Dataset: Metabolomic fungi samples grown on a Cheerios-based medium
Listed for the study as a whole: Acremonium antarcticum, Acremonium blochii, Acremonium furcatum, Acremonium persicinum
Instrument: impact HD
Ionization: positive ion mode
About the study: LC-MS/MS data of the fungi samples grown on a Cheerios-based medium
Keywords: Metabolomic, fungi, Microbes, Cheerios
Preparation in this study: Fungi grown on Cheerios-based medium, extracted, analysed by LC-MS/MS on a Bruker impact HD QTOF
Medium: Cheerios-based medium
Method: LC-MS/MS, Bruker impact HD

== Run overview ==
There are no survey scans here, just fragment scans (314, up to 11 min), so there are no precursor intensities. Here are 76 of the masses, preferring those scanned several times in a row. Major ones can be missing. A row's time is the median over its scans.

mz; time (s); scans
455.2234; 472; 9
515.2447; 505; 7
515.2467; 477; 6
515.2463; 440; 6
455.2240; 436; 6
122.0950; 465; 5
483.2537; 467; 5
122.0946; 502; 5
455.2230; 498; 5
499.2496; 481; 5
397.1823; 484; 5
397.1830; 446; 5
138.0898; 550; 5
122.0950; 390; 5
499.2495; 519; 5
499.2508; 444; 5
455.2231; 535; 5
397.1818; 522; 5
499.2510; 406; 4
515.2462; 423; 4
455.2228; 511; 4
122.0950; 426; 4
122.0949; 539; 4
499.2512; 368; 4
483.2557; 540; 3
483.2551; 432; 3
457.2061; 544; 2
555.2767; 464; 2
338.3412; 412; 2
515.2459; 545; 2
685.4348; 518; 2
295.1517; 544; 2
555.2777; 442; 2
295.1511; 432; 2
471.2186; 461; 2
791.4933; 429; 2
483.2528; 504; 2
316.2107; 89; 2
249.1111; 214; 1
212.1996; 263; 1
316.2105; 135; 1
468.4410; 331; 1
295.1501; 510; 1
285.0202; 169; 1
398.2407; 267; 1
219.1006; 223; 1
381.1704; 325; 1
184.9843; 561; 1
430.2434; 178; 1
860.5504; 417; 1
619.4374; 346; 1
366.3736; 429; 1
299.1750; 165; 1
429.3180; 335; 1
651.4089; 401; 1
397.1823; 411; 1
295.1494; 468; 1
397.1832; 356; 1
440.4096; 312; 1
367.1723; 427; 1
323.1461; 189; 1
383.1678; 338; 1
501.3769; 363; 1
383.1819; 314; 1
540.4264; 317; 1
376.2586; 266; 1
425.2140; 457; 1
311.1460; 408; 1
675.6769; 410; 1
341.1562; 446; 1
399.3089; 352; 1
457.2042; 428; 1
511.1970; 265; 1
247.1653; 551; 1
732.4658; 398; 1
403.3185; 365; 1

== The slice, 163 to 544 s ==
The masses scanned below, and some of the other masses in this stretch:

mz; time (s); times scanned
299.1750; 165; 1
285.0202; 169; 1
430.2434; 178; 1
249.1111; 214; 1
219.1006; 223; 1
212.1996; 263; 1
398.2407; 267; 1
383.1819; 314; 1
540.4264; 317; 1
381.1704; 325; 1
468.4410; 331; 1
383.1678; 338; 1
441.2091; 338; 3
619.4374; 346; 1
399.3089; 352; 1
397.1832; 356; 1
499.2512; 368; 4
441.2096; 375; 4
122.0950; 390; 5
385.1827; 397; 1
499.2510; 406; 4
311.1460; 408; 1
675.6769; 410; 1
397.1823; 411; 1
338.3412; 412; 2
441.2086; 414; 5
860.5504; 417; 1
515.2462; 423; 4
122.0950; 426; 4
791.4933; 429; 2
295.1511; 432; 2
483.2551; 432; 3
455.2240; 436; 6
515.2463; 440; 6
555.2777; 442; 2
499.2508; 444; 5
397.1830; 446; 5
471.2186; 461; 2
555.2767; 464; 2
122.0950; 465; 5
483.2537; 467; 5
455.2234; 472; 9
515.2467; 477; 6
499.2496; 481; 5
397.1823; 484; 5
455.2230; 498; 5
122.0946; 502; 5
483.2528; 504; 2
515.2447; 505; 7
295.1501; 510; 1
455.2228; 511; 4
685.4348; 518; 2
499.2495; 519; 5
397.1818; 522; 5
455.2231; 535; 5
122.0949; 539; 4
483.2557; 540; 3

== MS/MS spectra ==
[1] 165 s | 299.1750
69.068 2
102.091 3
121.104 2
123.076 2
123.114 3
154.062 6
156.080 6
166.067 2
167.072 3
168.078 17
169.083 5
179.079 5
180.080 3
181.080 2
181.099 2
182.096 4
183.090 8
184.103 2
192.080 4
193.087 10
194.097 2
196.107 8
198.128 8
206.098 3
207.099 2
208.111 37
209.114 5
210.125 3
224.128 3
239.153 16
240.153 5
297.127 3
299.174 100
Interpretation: Assigned product ions: 239.153 C16H19N2+, 208.111 C15H14N+. Composition C18H23N2O2+; not identified further. (p = 1.00) Likely class: Ergoline and derivatives.

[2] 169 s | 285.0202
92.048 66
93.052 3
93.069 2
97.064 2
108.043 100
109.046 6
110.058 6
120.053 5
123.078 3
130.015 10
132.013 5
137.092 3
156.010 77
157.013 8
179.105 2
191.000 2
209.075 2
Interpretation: Assigned ions: 156.010 C6H6NO2S+, 108.043 C6H6NO+, 92.048 C6H6N+. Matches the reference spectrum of Sulfachloropyridazine. Formula C10H9ClN4O2S, ion [M+H]+, structure Nc1ccc(S(=O)(=O)Nc2ccc(Cl)nn2)cc1. Class: Benzenoids / Benzene and substituted derivatives.

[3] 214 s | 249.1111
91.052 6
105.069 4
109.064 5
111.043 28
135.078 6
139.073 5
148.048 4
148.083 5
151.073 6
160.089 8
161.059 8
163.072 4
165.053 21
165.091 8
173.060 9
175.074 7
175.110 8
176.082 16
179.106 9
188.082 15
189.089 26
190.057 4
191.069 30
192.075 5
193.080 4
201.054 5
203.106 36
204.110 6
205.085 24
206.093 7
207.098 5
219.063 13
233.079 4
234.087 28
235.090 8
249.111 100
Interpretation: Fragment formulas: 205.085 C12H13O3+, 203.106 C13H15O2+, 191.069 C11H11O3+, 111.043 C6H7O2+. Ion C14H17O4+, likely [M+H]+ of C14H16O4; structure open. (p = 0.91)

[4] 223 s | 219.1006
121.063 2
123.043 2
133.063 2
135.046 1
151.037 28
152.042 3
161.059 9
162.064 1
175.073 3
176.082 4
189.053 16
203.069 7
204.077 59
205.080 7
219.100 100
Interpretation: Fragment formulas: 203.069 C12H11O3+, 189.053 C11H9O3+, 161.059 C10H9O2+, 151.037 C8H7O3+. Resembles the [M+H]+ spectrum of Eugenitin (COc1cc2oc(C)cc(=O)c2c(O)c1C, m/z 221.0808); the precursor differs by +CH2 -O. So [M+H]+ of C13H14O3. The formula is firmer than the structure.

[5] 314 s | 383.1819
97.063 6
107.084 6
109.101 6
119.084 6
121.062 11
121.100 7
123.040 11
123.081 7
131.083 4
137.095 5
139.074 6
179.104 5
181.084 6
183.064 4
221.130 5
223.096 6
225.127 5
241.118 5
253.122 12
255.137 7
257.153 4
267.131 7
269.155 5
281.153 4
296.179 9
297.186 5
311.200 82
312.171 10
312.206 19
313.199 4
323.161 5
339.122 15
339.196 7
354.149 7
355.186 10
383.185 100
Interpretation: Precursor loses CO to 355.186. Assigned ions: 355.186 C20H28NaO4+, 339.122 C18H20NaO5+, 253.122 C17H17O2+. Best ion formula, uncertain: C21H28NaO5+. (p = 0.84).
Possible structures for C21H28O5 [M+Na]+ (probability):
  Cortisone, CC12CCC(=O)C=C1CCC1C2C(=O)CC2(C)C1CCC2(O)C(=O)CO 0.11
  Aldosterone, CC12CCC(=O)C=C1CCC1C2C(O)CC2(C=O)C(C(=O)CO)CCC12 0.10
  none of these 0.79

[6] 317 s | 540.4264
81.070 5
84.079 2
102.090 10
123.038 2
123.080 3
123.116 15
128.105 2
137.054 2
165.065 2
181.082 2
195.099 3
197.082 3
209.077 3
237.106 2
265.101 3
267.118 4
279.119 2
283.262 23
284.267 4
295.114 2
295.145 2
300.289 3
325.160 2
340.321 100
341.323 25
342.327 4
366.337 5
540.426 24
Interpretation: Assigned product ions: 340.321 C21H42NO2+, 283.262 C18H35O2+. Ion C31H58NO6+, likely [M+H]+ of C31H57NO6; structure open. (p = 0.79). Likely class: Fatty Acyls.
Possible structures for C31H57NO6 [M+H]+ (probability):
  CCCCCCCCCCCCCCCC(=O)OCCN1C(C)(C)CC(OC(=O)CCC(=O)O)CC1(C)C (in silico) 0.23
  none of these 0.77

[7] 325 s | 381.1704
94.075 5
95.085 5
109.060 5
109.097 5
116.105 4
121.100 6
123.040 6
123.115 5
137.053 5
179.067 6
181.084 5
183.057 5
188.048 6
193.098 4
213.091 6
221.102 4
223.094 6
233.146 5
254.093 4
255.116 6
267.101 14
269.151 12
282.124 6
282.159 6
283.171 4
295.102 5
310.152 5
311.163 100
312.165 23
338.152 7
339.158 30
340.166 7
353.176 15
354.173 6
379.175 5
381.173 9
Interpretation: Precursor loses CO to 353.176, C2H2O to 339.158. Fragments: 353.176 C22H25O4+, 339.158 C21H23O4+, 311.163 C20H23O3+. Ion C23H25O5+, likely [M+H]+ of C23H24O5; structure open. (p = 0.88).
Possible structures for C23H24O5 [M+H]+ (probability):
  rotiorin, CCC(C)C=C(C)C=CC1=CC2=CC3=C(C(C)=O)C(=O)OC3(C)C(=O)C2=CO1 0.35
  CCC(C)C=C(C)C=CC1=CC2=CC(=O)C3(C)OC(=O)C(C(C)=O)=C3C2=CO1 0.20
  none of these 0.45

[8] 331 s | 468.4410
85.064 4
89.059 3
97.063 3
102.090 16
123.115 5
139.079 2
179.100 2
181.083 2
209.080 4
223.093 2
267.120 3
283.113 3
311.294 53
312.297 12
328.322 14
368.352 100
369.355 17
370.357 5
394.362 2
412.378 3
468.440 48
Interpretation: Fragments: 368.352 C23H46NO2+, 328.322 C20H42NO2+, 311.294 C20H39O2+, 102.090 C5H12NO+. Tentatively CCCCCCCCCCCCCCCCCC(=O)OCCN1C(C)(C)CC(O)CC1(C)C or a related isomer (C29H57NO3, [M+H]+). (p = 0.61) Likely class: Fatty Acyls.

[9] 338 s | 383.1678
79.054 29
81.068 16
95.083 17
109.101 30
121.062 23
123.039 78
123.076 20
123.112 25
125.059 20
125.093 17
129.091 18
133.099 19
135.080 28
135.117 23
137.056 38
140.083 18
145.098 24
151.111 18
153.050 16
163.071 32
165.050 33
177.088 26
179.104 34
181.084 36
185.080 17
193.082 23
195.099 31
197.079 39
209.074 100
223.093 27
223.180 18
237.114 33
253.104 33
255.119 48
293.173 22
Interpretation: Best ion formula, uncertain: C19H27O8+. This scan alone may not settle the call. Some main peaks are unassigned, so the spectrum may be mixed.

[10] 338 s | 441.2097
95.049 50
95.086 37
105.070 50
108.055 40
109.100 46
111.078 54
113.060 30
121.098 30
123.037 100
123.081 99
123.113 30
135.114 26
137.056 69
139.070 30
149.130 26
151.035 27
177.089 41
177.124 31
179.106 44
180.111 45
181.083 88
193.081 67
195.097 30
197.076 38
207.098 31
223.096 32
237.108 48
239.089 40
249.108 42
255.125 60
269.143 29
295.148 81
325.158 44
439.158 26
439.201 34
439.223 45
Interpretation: Best ion formula, uncertain: C20H34NaO9+. This scan alone may not settle the call. (p = 0.67)

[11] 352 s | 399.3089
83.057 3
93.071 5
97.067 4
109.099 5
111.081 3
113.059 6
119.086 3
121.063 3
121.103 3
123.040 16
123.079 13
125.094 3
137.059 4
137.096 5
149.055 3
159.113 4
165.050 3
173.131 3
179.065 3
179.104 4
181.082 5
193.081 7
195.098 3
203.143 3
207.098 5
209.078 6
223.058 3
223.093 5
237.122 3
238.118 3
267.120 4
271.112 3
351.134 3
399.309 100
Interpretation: Ion C21H44NaO5+, likely [M+Na]+ of C21H44O5; structure open. This ion alone may not settle the call. (p = 0.76)

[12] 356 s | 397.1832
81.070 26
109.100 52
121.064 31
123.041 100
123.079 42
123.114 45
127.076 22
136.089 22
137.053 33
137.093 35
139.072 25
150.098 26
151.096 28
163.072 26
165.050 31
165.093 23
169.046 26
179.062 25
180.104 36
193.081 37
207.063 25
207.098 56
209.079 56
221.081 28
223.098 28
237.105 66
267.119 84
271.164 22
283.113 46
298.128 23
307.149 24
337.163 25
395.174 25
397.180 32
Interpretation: Precursor loses C2H4O2 to 337.163. By mass alone: 127.076 C7H11O2+, 81.070 C6H9+. Formula: undetermined. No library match.

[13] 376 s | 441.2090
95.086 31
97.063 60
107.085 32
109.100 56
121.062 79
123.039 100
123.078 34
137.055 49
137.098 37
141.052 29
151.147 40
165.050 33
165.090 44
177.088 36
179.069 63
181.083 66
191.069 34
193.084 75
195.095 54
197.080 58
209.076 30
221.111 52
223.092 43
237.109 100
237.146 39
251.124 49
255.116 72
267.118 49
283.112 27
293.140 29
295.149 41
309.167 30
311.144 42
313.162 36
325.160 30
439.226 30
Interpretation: Precursor loses C5H8O4 to 309.167, C6H10O4 to 295.149. Composition C20H34NaO9+; not identified further. This scan alone may not settle the call. (p = 0.93)

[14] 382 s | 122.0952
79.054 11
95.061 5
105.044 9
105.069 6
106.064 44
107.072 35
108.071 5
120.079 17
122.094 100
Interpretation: Precursor loses NH3 to 105.069. By mass alone: 79.054 C6H7+. Formula: undetermined. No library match.

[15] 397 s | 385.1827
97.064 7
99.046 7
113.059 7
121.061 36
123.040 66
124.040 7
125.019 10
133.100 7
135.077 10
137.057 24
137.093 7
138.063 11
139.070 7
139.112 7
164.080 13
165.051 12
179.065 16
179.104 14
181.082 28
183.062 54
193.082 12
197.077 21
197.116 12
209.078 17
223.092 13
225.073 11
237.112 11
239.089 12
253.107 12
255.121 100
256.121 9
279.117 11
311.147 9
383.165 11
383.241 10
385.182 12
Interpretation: Best ion formula, uncertain: C19H29O8+. This scan alone may not settle the call. Some main peaks are unassigned, so the spectrum may be mixed.

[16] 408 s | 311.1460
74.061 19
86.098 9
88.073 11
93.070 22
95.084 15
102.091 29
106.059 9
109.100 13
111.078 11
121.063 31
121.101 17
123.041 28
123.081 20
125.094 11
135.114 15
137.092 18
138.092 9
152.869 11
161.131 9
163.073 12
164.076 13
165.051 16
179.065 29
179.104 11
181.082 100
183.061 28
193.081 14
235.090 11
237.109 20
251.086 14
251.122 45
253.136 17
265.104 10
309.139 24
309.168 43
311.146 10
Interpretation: Precursor loses C5H8O4 to 179.104, C6H8O6 to 135.114. Ion C14H24NaO6+, likely [M+Na]+ of C14H24O6; structure open. This scan alone may not settle the call. (p = 0.76)

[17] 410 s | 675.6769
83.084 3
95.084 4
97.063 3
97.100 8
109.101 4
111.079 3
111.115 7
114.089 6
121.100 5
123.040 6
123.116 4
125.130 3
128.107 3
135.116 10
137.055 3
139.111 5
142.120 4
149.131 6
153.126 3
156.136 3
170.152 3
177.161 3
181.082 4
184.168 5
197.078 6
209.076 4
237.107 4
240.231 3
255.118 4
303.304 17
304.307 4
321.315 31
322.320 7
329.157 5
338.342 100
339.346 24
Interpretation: Composition C44H87N2O2+; not identified further. (p = 0.99) Likely class: Fatty Acyls.

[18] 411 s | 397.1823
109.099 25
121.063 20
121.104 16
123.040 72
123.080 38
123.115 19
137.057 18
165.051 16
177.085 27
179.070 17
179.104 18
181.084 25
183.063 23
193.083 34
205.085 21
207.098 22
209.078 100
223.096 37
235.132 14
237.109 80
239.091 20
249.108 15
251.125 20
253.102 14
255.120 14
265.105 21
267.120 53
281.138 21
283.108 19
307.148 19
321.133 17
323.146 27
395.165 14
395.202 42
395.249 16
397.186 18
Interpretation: Precursor loses C6H10O4 to 251.125. Fragments: 207.098 C10H16NaO3+, 123.080 C8H11O+. Ion C18H30NaO8+, likely [M+Na]+ of C18H30O8; structure open. (p = 0.85)

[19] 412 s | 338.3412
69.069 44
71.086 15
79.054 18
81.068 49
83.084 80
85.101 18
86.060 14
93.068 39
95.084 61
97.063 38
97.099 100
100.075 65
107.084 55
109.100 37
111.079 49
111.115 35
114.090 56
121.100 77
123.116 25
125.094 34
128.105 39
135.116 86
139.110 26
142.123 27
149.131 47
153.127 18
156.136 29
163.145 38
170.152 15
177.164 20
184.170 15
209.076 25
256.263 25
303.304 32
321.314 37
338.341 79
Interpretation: Precursor loses NH3 to 321.314, H2O + NH3 to 303.304. Peaks explained: 135.116 C10H15+, 121.100 C9H13+, 100.075 C5H10NO+, 83.084 C6H11+. Composition C22H44NO+; not identified further. (p = 1.00) Likely class: Fatty Acyls.

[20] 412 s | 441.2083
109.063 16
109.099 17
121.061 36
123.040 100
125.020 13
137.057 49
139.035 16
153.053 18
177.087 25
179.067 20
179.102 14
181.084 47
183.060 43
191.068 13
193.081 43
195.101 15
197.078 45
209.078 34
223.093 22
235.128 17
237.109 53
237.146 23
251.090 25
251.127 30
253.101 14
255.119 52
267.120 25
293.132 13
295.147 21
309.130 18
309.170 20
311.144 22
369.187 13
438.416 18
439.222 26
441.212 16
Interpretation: Ion C20H34NaO9+, likely [M+Na]+ of C20H34O9; structure open. This scan alone may not settle the call. (p = 0.81)

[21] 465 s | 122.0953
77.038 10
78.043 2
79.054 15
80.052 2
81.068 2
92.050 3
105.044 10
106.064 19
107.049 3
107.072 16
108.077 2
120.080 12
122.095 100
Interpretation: Fragments: 106.064 C7H8N+, 79.054 C6H7+, 77.038 C6H5+. Composition C8H12N+; not identified further. (p = 0.92)

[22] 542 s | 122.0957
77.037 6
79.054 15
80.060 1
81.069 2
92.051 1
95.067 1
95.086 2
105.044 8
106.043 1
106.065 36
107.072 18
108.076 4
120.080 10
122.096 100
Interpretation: Fragment formulas: 106.065 C7H8N+, 95.086 C7H11+, 79.054 C6H7+, 77.037 C6H5+. Composition C8H12N+; not identified further. (p = 0.92)

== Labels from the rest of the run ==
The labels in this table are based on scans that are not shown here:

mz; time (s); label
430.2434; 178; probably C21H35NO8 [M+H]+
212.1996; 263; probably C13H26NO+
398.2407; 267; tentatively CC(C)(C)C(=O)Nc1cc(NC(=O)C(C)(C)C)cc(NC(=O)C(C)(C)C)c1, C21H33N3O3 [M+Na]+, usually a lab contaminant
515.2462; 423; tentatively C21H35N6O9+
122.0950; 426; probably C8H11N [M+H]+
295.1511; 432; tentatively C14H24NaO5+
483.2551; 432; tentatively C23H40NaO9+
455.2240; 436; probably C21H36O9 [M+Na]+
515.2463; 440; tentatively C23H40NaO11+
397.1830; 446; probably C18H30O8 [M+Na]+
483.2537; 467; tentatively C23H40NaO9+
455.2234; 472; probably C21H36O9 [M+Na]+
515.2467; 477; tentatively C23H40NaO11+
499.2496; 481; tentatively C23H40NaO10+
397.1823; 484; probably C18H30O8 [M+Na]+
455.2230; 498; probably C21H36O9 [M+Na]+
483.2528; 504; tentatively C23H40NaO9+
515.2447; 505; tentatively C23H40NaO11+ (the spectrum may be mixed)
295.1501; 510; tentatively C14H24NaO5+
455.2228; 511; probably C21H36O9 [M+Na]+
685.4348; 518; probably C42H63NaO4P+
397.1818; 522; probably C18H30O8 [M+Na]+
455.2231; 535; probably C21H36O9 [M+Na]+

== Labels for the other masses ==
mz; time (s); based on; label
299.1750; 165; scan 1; C18H23N2O2+
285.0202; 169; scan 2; putatively Sulfachloropyridazine, C10H9ClN4O2S [M+H]+, often an added standard
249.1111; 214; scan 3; probably C14H16O4 [M+H]+
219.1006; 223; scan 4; probably C13H14O3 [M+H]+
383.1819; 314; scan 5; tentatively C21H28NaO5+
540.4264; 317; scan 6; probably C31H57NO6 [M+H]+
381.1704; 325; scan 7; probably C23H24O5 [M+H]+
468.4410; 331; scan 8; tentatively CCCCCCCCCCCCCCCCCC(=O)OCCN1C(C)(C)CC(O)CC1(C)C or an isomer, C29H57NO3 [M+H]+, usually a lab contaminant
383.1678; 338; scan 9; tentatively C19H27O8+ (the spectrum may be mixed)
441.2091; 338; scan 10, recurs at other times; tentatively C20H34NaO9+ (perhaps background, or a peak's tail)
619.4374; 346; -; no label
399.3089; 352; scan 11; probably C21H44O5 [M+Na]+
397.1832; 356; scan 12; no label
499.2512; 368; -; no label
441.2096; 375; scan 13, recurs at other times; probably C20H34NaO9+ (perhaps background, or a peak's tail)
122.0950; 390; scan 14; no label
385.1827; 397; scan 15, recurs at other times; tentatively C19H29O8+ (the spectrum may be mixed) (perhaps background, or a peak's tail)
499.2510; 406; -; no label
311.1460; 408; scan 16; probably C14H24O6 [M+Na]+
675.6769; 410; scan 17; C44H87N2O2+
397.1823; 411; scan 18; probably C18H30O8 [M+Na]+
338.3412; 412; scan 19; C22H44NO+
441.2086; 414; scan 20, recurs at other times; probably C20H34O9 [M+Na]+ (perhaps background, or a peak's tail)
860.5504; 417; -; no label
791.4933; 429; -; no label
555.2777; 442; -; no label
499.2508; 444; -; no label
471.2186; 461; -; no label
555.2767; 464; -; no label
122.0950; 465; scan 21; C8H12N+
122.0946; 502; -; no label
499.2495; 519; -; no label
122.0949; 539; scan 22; C8H12N+
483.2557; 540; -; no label